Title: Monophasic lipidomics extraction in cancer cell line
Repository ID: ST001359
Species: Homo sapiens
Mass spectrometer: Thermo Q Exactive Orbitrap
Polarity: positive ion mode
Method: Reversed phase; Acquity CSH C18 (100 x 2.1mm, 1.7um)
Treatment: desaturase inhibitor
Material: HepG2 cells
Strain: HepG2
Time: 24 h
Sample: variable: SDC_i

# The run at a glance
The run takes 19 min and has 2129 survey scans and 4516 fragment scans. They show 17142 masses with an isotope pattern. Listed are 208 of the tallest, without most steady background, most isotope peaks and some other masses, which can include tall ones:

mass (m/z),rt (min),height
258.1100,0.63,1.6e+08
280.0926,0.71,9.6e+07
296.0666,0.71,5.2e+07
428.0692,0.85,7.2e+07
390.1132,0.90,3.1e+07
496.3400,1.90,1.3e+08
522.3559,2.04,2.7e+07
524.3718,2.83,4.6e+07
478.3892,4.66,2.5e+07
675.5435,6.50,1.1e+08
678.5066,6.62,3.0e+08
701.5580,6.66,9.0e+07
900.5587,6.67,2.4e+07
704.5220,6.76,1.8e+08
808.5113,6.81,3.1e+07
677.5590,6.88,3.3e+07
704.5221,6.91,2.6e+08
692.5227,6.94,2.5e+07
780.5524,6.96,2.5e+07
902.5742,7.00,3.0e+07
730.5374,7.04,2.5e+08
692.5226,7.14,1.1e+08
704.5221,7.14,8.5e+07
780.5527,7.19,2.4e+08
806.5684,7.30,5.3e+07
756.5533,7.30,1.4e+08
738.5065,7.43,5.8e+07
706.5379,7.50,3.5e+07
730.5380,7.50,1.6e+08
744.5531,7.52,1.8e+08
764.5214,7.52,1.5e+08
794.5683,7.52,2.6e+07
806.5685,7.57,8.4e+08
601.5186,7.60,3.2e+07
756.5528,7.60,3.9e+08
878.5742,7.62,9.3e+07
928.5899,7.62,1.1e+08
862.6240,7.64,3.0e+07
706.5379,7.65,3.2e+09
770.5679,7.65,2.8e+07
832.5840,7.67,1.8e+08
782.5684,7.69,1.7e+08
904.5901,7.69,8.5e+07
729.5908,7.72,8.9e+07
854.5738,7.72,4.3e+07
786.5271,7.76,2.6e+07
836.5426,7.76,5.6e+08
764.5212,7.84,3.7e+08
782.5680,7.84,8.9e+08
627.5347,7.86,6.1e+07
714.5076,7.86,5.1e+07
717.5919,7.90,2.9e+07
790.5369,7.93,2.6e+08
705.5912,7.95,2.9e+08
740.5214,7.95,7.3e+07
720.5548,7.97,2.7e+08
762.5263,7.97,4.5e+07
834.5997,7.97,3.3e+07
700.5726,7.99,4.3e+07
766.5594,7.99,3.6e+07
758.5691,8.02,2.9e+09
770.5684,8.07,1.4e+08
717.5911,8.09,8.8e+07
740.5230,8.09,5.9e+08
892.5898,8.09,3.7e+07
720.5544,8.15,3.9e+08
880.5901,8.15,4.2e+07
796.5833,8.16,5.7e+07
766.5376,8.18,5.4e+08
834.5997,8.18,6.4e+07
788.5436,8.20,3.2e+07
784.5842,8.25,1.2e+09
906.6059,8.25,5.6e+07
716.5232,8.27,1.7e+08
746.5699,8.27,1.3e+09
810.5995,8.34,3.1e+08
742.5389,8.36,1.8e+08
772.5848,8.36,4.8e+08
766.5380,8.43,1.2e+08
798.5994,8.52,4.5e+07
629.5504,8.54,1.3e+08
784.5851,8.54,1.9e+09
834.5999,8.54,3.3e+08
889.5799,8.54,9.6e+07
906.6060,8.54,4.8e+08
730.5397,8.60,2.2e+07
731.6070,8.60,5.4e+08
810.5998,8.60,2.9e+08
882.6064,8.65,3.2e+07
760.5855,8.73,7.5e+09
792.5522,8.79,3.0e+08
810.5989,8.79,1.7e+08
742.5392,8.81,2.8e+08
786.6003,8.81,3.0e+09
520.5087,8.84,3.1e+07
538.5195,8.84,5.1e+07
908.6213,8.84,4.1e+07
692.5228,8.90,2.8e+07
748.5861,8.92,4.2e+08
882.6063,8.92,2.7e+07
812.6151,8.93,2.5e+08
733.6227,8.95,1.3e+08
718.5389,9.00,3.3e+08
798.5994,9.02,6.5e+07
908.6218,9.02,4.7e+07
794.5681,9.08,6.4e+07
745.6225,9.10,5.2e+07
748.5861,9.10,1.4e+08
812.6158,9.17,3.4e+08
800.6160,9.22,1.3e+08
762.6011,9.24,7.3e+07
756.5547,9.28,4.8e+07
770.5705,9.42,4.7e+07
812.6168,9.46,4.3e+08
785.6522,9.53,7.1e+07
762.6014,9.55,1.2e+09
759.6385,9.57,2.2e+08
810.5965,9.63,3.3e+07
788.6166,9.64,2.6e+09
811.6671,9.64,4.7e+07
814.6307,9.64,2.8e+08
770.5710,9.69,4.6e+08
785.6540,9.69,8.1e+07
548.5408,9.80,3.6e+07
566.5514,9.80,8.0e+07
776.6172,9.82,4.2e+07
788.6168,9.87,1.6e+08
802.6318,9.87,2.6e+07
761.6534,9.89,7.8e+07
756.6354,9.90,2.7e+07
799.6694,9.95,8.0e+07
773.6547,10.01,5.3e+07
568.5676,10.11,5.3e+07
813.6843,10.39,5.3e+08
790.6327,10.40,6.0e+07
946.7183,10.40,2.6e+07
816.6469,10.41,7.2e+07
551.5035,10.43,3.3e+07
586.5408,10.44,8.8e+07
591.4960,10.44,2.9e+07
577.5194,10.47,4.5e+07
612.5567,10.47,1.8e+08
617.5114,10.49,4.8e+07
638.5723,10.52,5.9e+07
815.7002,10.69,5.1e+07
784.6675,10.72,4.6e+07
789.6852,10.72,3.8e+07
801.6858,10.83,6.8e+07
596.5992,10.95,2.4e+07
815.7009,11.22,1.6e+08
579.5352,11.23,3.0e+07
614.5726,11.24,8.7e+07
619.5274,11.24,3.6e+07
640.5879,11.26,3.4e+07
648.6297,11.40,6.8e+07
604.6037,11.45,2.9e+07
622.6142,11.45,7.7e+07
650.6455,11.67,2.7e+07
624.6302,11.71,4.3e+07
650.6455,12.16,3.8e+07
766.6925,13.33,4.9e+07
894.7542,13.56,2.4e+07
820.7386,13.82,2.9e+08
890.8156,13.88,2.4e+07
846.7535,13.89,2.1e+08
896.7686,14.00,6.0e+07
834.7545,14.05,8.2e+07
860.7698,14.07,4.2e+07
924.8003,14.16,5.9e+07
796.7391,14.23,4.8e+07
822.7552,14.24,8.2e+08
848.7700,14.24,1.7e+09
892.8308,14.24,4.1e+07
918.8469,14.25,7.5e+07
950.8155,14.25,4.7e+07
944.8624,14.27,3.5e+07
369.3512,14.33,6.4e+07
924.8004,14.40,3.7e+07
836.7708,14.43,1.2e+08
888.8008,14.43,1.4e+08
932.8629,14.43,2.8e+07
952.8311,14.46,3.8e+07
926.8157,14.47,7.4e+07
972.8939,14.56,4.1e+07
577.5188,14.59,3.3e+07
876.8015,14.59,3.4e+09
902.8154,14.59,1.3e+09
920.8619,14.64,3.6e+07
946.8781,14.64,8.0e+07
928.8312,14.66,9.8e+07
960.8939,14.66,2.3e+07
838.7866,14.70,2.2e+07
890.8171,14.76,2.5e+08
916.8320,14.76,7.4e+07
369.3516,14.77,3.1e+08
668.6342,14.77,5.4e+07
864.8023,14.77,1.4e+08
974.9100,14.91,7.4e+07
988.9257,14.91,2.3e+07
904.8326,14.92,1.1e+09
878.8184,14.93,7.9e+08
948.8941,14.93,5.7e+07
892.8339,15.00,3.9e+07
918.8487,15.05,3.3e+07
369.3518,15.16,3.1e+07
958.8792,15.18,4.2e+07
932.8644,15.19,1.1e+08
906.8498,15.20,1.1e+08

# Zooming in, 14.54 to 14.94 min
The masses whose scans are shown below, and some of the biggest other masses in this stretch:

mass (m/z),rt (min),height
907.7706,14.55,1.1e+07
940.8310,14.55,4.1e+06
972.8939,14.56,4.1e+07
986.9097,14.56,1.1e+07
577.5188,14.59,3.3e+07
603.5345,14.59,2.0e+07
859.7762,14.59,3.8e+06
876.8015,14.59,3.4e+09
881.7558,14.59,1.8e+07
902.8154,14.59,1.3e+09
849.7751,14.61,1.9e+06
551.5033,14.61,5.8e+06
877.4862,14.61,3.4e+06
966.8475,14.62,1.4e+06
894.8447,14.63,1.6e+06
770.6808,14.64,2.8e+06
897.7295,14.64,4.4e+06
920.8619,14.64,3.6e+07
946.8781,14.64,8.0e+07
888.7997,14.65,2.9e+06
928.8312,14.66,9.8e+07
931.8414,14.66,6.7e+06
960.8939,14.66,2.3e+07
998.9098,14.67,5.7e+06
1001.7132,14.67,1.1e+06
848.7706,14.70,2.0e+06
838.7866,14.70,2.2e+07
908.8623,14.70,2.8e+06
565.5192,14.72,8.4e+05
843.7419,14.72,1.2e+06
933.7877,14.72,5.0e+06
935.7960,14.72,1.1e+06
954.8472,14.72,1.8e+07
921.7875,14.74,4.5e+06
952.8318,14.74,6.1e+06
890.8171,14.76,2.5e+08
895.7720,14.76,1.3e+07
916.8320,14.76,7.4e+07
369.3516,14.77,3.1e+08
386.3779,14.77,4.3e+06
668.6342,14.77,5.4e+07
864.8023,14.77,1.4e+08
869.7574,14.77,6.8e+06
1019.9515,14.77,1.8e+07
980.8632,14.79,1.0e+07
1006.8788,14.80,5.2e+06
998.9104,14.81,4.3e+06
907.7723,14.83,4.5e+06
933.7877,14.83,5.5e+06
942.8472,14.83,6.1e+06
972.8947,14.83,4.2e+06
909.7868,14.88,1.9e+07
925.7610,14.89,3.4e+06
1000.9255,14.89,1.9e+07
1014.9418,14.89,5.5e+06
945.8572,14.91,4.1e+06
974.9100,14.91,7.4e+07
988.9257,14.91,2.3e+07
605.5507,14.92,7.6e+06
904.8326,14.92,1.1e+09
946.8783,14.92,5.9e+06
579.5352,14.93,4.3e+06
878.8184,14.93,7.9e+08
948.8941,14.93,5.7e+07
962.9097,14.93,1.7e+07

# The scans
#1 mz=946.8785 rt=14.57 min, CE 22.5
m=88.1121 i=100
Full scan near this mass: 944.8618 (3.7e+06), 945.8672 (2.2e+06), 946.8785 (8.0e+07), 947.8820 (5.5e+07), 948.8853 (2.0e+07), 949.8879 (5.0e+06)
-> Best ion formula, uncertain: C60H116NO6+. A better scan would help confirm this.

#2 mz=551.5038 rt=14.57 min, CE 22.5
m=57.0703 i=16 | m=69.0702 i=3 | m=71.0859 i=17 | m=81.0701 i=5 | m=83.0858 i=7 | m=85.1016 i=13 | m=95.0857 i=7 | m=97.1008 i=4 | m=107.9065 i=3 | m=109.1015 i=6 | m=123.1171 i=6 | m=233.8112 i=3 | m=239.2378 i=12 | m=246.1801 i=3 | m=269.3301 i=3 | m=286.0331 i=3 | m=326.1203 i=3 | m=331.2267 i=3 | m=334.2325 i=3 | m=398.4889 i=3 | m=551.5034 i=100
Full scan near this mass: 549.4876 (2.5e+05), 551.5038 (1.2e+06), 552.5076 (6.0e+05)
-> Best ion formula, uncertain: C35H67O4+.
Peak formulas, by exact mass:
- 551.5034: C35H67O4+ precursor
- 239.2378: C16H31O+
- 123.1171: C9H15+
- 109.1015: C8H13+
- 97.1008: C7H13+
- 95.0857: C7H11+
- 85.1016: C6H13+
- 83.0858: C6H11+
- 81.0701: C6H9+
- 71.0859: C5H11+
- 69.0702: C5H9+
- 57.0703: C4H9+

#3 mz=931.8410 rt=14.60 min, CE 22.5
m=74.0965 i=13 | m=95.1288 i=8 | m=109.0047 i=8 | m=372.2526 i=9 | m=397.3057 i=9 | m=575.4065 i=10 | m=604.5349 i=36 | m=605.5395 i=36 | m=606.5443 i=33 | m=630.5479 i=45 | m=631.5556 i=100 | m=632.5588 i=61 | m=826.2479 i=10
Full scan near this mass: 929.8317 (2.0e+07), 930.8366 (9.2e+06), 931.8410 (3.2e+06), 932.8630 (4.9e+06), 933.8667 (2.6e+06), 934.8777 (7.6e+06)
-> Composition C58H111N2O6+; not identified further. Another ion of the same compound would help confirm this.
Peak formulas, by exact mass:
- 632.5588: C40H74NO4+
- 631.5556: C40H73NO4+•
- 630.5479: C40H72NO4+
- 606.5443: C38H72NO4+
- 605.5395: C38H71NO4+•
- 397.3057: C22H41N2O4+
- 372.2526: C23H34NO3+
- 74.0965: C4H12N+

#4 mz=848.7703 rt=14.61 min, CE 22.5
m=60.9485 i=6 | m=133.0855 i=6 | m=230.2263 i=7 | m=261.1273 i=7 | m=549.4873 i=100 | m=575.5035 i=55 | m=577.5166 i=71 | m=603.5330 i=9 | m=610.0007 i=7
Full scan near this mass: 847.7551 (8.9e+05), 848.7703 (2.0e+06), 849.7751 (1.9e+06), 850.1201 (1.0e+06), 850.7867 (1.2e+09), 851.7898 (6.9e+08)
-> Level 3: TG 50:2 | C53H98O6 | [M+NH4]+.
Peak formulas, by exact mass:
- 603.5330: C39H71O4+
- 577.5166: C37H69O4+
- 575.5035: C37H67O4+
- 549.4873: C35H65O4+

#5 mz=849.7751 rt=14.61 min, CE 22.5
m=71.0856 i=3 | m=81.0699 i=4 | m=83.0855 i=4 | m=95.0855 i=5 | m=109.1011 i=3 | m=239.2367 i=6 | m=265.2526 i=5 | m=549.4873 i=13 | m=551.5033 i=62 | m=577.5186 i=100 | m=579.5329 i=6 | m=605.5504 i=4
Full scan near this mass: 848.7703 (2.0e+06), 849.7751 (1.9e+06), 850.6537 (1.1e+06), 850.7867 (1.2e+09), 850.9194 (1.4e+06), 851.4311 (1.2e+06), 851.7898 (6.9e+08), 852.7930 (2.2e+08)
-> Best ion formula, uncertain: C53H102NO6+.

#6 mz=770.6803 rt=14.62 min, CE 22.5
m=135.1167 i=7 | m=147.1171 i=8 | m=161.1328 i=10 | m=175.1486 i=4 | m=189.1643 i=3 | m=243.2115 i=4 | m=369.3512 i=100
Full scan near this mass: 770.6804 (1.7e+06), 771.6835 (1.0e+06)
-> A weak lead: CE 26:6, C53H84O2, [M+NH4]+.
Peak formulas, by exact mass:
- 369.3512: C27H45+
- 175.1486: C13H19+
- 161.1328: C12H17+
- 147.1171: C11H15+
- 135.1167: C10H15+

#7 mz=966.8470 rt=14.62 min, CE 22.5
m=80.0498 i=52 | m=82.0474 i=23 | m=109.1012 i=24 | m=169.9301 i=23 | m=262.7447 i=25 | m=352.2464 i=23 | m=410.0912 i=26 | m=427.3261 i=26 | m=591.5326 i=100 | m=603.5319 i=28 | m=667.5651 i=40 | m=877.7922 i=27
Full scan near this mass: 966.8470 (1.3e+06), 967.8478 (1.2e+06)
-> Best ion formula, uncertain: C62H112NO6+. Likely class: Glycerolipids.
Peak formulas, by exact mass:
- 877.7922: C58H103NO4+•
- 667.5651: C44H75O4+
- 603.5319: C39H71O4+
- 591.5326: C38H71O4+
- 352.2464: C20H34NO4+
- 109.1012: C8H13+

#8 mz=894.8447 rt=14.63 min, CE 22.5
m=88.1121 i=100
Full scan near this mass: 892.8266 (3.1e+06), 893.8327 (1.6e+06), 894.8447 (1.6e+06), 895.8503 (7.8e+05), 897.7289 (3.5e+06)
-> Best ion formula, uncertain: C56H112NO6+. A better scan would help confirm this.

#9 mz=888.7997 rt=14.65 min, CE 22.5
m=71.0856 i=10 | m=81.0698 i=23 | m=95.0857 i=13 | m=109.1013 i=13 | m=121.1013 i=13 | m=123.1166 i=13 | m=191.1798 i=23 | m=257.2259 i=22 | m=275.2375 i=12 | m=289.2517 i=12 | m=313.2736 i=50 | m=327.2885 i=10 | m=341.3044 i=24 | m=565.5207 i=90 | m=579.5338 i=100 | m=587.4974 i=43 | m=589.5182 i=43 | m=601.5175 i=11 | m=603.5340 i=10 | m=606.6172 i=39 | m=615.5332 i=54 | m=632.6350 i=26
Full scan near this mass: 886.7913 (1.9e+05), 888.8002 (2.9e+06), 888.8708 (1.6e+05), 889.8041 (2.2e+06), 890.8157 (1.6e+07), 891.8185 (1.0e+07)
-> Composition C56H106NO6+; not identified further. Likely class: Glycerolipids.
Peak formulas, by exact mass:
- 632.6350: C42H82NO2+
- 615.5332: C40H71O4+
- 606.6172: C40H80NO2+
- 603.5340: C39H71O4+
- 601.5175: C39H69O4+
- 589.5182: C38H69O4+
- 579.5338: C37H71O4+
- 565.5207: C36H69O4+
- 341.3044: C21H41O3+
- 327.2885: C20H39O3+
- 313.2736: C19H37O3+
- 289.2517: C20H33O+
- 275.2375: C19H31O+
- 257.2259: C19H29+
- 191.1798: C14H23+
- 123.1166: C9H15+
- 121.1013: C9H13+
- 109.1013: C8H13+
- 95.0857: C7H11+
- 81.0698: C6H9+
- 71.0856: C5H11+

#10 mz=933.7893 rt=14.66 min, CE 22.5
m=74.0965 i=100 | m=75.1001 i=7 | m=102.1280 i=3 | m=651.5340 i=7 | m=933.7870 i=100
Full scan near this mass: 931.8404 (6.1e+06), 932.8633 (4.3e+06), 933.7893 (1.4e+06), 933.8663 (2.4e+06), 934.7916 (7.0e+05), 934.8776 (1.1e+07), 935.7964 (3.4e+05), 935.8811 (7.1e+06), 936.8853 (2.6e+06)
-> Composition C59H106NaO6+; not identified further. A better scan would help confirm this. The spectrum may be mixed.

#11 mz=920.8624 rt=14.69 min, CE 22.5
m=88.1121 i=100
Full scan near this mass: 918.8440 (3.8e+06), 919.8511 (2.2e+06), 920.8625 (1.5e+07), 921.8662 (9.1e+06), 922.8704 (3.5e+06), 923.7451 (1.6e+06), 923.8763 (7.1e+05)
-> Best ion formula, uncertain: C58H114NO6+. Likely class: Glycerolipids.

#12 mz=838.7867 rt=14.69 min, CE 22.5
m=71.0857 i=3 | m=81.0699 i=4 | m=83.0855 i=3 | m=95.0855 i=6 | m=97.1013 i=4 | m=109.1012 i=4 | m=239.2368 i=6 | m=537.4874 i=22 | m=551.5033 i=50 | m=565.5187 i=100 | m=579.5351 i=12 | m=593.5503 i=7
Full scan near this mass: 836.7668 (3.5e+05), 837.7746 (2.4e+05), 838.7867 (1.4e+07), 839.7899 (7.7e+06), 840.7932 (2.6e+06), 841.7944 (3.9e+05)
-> [M+NH4]+ of TG 49:0, C52H100O6 (rule-based lipid annotation).
Peak formulas, by exact mass:
- 593.5503: C38H73O4+
- 579.5351: C37H71O4+
- 565.5187: C36H69O4+
- 551.5033: C35H67O4+
- 537.4874: C34H65O4+
- 239.2368: C16H31O+
- 109.1012: C8H13+
- 95.0855: C7H11+
- 81.0699: C6H9+

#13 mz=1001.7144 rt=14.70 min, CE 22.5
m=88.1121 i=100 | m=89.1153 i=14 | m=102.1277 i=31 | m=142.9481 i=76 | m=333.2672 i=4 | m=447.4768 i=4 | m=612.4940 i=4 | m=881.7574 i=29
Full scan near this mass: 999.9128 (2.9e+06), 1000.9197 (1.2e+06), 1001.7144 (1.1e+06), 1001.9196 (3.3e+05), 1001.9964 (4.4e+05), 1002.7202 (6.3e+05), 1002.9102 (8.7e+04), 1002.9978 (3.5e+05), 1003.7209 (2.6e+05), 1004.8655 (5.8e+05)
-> By mass alone: 102.1277 C6H16N+, 88.1121 C5H14N+.

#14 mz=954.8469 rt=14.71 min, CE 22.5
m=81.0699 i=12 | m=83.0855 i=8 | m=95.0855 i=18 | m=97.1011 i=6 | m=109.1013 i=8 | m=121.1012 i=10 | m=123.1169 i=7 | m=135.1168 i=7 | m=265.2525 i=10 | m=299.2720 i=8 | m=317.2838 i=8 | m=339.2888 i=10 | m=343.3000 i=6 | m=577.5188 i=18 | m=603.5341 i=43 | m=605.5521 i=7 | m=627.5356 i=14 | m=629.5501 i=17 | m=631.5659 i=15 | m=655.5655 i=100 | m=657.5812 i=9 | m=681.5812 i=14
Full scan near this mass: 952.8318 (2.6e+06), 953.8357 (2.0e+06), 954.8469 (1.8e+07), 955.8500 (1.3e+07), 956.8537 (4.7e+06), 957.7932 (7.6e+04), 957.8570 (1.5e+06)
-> Level 3: TG 58:5 | C61H108O6 | [M+NH4]+.
Peak formulas, by exact mass:
- 681.5812: C45H77O4+
- 657.5812: C43H77O4+
- 655.5655: C43H75O4+
- 631.5659: C41H75O4+
- 629.5501: C41H73O4+
- 627.5356: C41H71O4+
- 605.5521: C39H73O4+
- 603.5341: C39H71O4+
- 577.5188: C37H69O4+
- 343.3000: C24H39O+
- 339.2888: C21H39O3+
- 317.2838: C22H37O+
- 299.2720: C22H35+
- 265.2525: C18H33O+
- 135.1168: C10H15+
- 123.1169: C9H15+
- 121.1012: C9H13+
- 109.1013: C8H13+
- 97.1011: C7H13+
- 95.0855: C7H11+
- 83.0855: C6H11+
- 81.0699: C6H9+

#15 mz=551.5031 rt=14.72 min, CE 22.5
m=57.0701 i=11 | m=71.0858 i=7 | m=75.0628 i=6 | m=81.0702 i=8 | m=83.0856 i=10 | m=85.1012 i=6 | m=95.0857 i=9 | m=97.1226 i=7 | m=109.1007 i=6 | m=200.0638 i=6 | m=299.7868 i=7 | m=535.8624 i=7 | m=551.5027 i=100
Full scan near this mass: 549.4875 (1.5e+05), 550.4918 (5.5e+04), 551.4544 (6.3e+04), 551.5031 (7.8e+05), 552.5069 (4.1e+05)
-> Composition C35H67O4+; not identified further. Likely class: Glycerolipids.
Peak formulas, by exact mass:
- 551.5027: C35H67O4+ precursor
- 109.1007: C8H13+
- 95.0857: C7H11+
- 85.1012: C6H13+
- 83.0856: C6H11+
- 81.0702: C6H9+
- 71.0858: C5H11+
- 57.0701: C4H9+

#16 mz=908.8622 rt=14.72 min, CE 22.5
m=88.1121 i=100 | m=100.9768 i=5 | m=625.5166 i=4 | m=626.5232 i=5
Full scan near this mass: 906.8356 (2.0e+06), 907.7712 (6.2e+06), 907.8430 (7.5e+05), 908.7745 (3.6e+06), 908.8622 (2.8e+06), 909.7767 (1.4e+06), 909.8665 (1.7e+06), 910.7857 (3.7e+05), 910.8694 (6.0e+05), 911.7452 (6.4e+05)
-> Composition C57H114NO6+; not identified further. A better scan would help confirm this. The spectrum may be mixed.

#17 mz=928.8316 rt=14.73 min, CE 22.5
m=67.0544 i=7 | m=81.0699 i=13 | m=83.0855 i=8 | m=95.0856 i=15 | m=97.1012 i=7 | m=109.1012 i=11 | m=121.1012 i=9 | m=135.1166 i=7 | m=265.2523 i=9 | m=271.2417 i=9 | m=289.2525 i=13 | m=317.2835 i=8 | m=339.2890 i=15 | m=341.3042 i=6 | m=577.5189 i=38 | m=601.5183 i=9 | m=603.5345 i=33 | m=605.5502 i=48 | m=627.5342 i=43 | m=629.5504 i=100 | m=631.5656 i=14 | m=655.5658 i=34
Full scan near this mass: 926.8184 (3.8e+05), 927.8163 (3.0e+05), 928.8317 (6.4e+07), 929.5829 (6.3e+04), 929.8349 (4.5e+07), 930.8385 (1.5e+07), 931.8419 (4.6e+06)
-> triacylglycerol; TG 56:4; C59H106O6; [M+NH4]+.
Peak formulas, by exact mass:
- 655.5658: C43H75O4+
- 631.5656: C41H75O4+
- 629.5504: C41H73O4+
- 627.5342: C41H71O4+
- 605.5502: C39H73O4+
- 603.5345: C39H71O4+
- 601.5183: C39H69O4+
- 577.5189: C37H69O4+
- 341.3042: C21H41O3+
- 339.2890: C21H39O3+
- 317.2835: C22H37O+
- 289.2525: C20H33O+
- 271.2417: C20H31+
- 265.2523: C18H33O+
- 135.1166: C10H15+
- 121.1012: C9H13+
- 109.1012: C8H13+
- 97.1012: C7H13+
- 95.0856: C7H11+
- 83.0855: C6H11+
- 81.0699: C6H9+
- 67.0544: C5H7+

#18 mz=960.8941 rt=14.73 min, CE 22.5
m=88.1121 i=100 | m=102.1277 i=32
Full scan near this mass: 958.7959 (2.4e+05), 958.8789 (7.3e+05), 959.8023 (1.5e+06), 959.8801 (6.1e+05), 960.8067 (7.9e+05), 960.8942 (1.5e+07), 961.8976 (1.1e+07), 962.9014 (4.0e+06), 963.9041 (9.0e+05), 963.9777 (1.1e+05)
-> Composition C61H118NO6+; not identified further. A better scan would help confirm this.

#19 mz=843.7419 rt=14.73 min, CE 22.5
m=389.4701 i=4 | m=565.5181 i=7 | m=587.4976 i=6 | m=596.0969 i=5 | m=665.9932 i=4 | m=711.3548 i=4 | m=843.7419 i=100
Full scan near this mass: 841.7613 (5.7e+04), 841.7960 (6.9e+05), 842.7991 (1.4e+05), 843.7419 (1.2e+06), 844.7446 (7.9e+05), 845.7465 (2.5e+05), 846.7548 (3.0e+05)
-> Comes out with scan 12, and the two masses fit one molecule, C52H100O6, as [M+NH4]+ there and [M+Na]+ here. The ion is then C52H100NaO6+.

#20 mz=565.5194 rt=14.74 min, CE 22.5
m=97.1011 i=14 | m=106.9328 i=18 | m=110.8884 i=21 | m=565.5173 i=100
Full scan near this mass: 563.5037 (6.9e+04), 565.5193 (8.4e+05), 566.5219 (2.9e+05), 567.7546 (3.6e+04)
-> Comes out with scan 12, which has this ion among its fragments, so it may be a piece formed before the scan. Without that clue: Best ion formula, uncertain: C36H69O4+.

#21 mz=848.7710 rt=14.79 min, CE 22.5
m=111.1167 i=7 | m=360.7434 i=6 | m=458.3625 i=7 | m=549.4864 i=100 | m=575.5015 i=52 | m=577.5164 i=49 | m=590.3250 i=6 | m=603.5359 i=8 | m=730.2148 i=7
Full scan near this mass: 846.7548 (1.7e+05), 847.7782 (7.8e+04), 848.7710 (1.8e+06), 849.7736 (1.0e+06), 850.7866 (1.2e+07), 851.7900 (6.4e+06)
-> Level 3: TG 50:2 | C53H98O6 | [M+NH4]+.
Peak formulas, by exact mass:
- 603.5359: C39H71O4+
- 577.5164: C37H69O4+
- 575.5015: C37H67O4+
- 549.4864: C35H65O4+
- 458.3625: C29H48NO3+
- 111.1167: C8H15+

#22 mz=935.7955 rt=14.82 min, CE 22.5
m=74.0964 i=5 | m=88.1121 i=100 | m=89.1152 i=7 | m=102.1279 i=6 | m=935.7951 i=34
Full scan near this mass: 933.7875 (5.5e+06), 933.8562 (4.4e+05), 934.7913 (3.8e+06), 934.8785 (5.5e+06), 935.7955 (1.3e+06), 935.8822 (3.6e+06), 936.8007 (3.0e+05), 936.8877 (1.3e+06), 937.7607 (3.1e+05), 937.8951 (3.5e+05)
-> Composition C59H106NaO6+; not identified further. The selected precursor is its M+2 isotope peak. The spectrum may be mixed.

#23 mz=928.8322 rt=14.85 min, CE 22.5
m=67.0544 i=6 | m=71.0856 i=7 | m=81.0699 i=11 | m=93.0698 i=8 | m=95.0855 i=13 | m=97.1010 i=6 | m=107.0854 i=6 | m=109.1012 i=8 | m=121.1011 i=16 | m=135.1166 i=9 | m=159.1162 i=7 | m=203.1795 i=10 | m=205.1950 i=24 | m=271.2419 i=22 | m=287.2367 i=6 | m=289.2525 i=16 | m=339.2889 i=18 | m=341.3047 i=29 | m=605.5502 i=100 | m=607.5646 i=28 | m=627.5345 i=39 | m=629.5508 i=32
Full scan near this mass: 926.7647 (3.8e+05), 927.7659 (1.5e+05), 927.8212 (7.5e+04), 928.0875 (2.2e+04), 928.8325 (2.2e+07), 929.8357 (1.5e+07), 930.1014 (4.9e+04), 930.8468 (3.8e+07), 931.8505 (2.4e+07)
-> Level 3: TG 56:4 | C59H106O6 | [M+NH4]+.
Peak formulas, by exact mass:
- 629.5508: C41H73O4+
- 627.5345: C41H71O4+
- 607.5646: C39H75O4+
- 605.5502: C39H73O4+
- 341.3047: C21H41O3+
- 339.2889: C21H39O3+
- 289.2525: C20H33O+
- 287.2367: C20H31O+
- 271.2419: C20H31+
- 205.1950: C15H25+
- 203.1795: C15H23+
- 159.1162: C12H15+
- 135.1166: C10H15+
- 121.1011: C9H13+
- 109.1012: C8H13+
- 107.0854: C8H11+
- 97.1010: C7H13+
- 95.0855: C7H11+
- 93.0698: C7H9+
- 81.0699: C6H9+
- 71.0856: C5H11+
- 67.0544: C5H7+

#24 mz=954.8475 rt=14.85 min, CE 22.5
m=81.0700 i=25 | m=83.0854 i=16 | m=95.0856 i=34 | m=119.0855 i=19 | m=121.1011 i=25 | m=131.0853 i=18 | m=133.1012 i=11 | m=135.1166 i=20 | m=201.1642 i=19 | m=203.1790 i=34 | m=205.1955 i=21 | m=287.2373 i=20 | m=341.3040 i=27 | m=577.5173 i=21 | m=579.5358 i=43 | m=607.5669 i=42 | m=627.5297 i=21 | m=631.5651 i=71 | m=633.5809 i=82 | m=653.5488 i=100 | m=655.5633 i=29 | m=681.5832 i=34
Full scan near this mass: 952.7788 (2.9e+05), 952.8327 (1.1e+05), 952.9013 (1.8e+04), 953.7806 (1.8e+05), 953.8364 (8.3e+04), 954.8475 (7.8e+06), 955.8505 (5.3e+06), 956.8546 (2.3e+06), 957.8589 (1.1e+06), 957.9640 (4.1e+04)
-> Level 3: TG 58:5 | C61H108O6 | [M+NH4]+.
Peak formulas, by exact mass:
- 681.5832: C45H77O4+
- 655.5633: C43H75O4+
- 653.5488: C43H73O4+
- 633.5809: C41H77O4+
- 631.5651: C41H75O4+
- 607.5669: C39H75O4+
- 579.5358: C37H71O4+
- 577.5173: C37H69O4+
- 341.3040: C21H41O3+
- 287.2373: C20H31O+
- 205.1955: C15H25+
- 203.1790: C15H23+
- 201.1642: C15H21+
- 135.1166: C10H15+
- 133.1012: C10H13+
- 131.0853: C10H11+
- 121.1011: C9H13+
- 119.0855: C9H11+
- 95.0856: C7H11+
- 83.0854: C6H11+
- 81.0700: C6H9+

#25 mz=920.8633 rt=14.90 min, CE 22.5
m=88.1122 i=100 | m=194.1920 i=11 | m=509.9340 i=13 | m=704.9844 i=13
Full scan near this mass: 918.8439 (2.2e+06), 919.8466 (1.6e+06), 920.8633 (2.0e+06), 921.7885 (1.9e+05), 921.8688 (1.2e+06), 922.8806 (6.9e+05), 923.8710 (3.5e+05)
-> Best ion formula, uncertain: C58H114NO6+. Likely class: Glycerolipids.

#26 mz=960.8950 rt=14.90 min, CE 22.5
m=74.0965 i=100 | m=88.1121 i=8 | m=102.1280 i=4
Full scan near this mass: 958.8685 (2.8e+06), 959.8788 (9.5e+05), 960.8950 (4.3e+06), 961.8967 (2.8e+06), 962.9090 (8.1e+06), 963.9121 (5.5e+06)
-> Composition C61H118NO6+; not identified further. Likely class: Glycerolipids.

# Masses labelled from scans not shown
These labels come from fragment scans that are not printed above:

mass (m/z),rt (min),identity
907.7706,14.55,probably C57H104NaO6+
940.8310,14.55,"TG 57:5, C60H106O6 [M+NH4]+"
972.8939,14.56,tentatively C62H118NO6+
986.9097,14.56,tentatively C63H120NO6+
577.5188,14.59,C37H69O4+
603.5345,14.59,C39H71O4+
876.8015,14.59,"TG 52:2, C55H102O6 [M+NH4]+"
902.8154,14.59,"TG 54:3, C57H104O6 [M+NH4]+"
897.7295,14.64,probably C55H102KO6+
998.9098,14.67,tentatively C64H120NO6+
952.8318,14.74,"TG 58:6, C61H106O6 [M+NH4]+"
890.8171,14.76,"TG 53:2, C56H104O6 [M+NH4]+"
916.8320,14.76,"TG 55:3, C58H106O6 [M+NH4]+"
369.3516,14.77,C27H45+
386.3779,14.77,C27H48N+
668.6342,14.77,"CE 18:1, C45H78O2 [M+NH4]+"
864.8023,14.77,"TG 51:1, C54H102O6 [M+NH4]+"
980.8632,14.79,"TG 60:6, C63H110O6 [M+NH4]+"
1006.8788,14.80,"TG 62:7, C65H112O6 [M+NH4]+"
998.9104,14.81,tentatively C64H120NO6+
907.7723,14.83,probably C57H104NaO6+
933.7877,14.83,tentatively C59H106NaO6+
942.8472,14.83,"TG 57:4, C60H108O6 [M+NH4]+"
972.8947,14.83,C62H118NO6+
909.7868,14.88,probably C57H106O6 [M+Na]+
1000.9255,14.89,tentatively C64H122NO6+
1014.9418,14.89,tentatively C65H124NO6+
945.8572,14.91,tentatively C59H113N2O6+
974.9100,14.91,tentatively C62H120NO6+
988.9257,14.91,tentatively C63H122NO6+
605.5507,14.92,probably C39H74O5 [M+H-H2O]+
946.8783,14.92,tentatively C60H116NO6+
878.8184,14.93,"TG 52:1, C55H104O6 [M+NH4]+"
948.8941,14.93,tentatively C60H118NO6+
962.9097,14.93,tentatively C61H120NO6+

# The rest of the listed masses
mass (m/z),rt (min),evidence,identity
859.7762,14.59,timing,probably [M+H]+ of the molecule that gives 876.8015 (TG 52:2)
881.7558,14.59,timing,probably [M+Na]+ of the molecule that gives 876.8015 (TG 52:2)
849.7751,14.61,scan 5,perhaps an isotope peak of C53H102NO6+
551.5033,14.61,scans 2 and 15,tentatively C35H67O4+
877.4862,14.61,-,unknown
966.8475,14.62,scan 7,tentatively C62H112NO6+
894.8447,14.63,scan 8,tentatively C56H112NO6+
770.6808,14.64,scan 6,"tentatively CE 26:6, C53H84O2 [M+NH4]+"
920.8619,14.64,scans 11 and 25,tentatively C58H114NO6+
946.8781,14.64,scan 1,tentatively C60H116NO6+
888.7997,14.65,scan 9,C56H106NO6+
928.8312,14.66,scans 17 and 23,"TG 56:4, C59H106O6 [M+NH4]+"
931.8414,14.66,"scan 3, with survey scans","probably an isotope peak of 928.8312, and not the ion that its scan alone suggests"
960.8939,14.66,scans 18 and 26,probably C61H118NO6+
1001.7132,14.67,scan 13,unknown
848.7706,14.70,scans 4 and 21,"TG 50:2, C53H98O6 [M+NH4]+"
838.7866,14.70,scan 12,"TG 49:0, C52H100O6 [M+NH4]+"
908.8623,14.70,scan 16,probably C57H114NO6+ (the spectrum may be mixed)
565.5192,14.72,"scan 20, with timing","C36H69O4+, probably an in-source fragment of the molecule that gives 838.7866 (TG 49:0)"
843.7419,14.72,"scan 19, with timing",probably [M+Na]+ of the molecule that gives 838.7866 (TG 49:0)
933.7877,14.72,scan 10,probably C59H106NaO6+ (the spectrum may be mixed)
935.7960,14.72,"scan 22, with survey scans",probably an isotope peak of 933.7877
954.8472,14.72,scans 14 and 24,"TG 58:5, C61H108O6 [M+NH4]+"
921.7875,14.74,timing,probably [M+Na]+ of the molecule that gives 916.8320 (TG 55:3)
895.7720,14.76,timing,probably [M+Na]+ of the molecule that gives 890.8171 (TG 53:2)
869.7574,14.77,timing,probably [M+Na]+ of the molecule that gives 864.8023 (TG 51:1)
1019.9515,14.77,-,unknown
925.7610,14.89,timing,probably [M+K]+ of the molecule that gives 909.7868 (C57H106O6)
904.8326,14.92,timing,probably [M+NH4]+ of the molecule that gives 909.7868 (C57H106O6)
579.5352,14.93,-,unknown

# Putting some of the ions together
- At 14.59 min, 3 masses probably come from one molecule, TG 52:2 (C55H102O6): 876.8015 [M+NH4]+, 859.7762 [M+H]+ and 881.7558 [M+Na]+.
- At 14.70 min, 3 masses probably come from one molecule, TG 49:0 (C52H100O6): 838.7866 [M+NH4]+, 843.7419 [M+Na]+ and 565.5192 fragment.
- At 14.76 min, 2 masses probably come from one molecule, TG 53:2 (C56H104O6): 890.8171 [M+NH4]+ and 895.7720 [M+Na]+.
- At 14.76 min, 2 masses probably come from one molecule, TG 55:3 (C58H106O6): 916.8320 [M+NH4]+ and 921.7875 [M+Na]+.
- At 14.77 min, 2 masses probably come from one molecule, TG 51:1 (C54H102O6): 864.8023 [M+NH4]+ and 869.7574 [M+Na]+.
- At 14.88 min, 3 masses probably come from one molecule, C57H106O6: 909.7868 [M+Na]+, 904.8326 [M+NH4]+ and 925.7610 [M+K]+.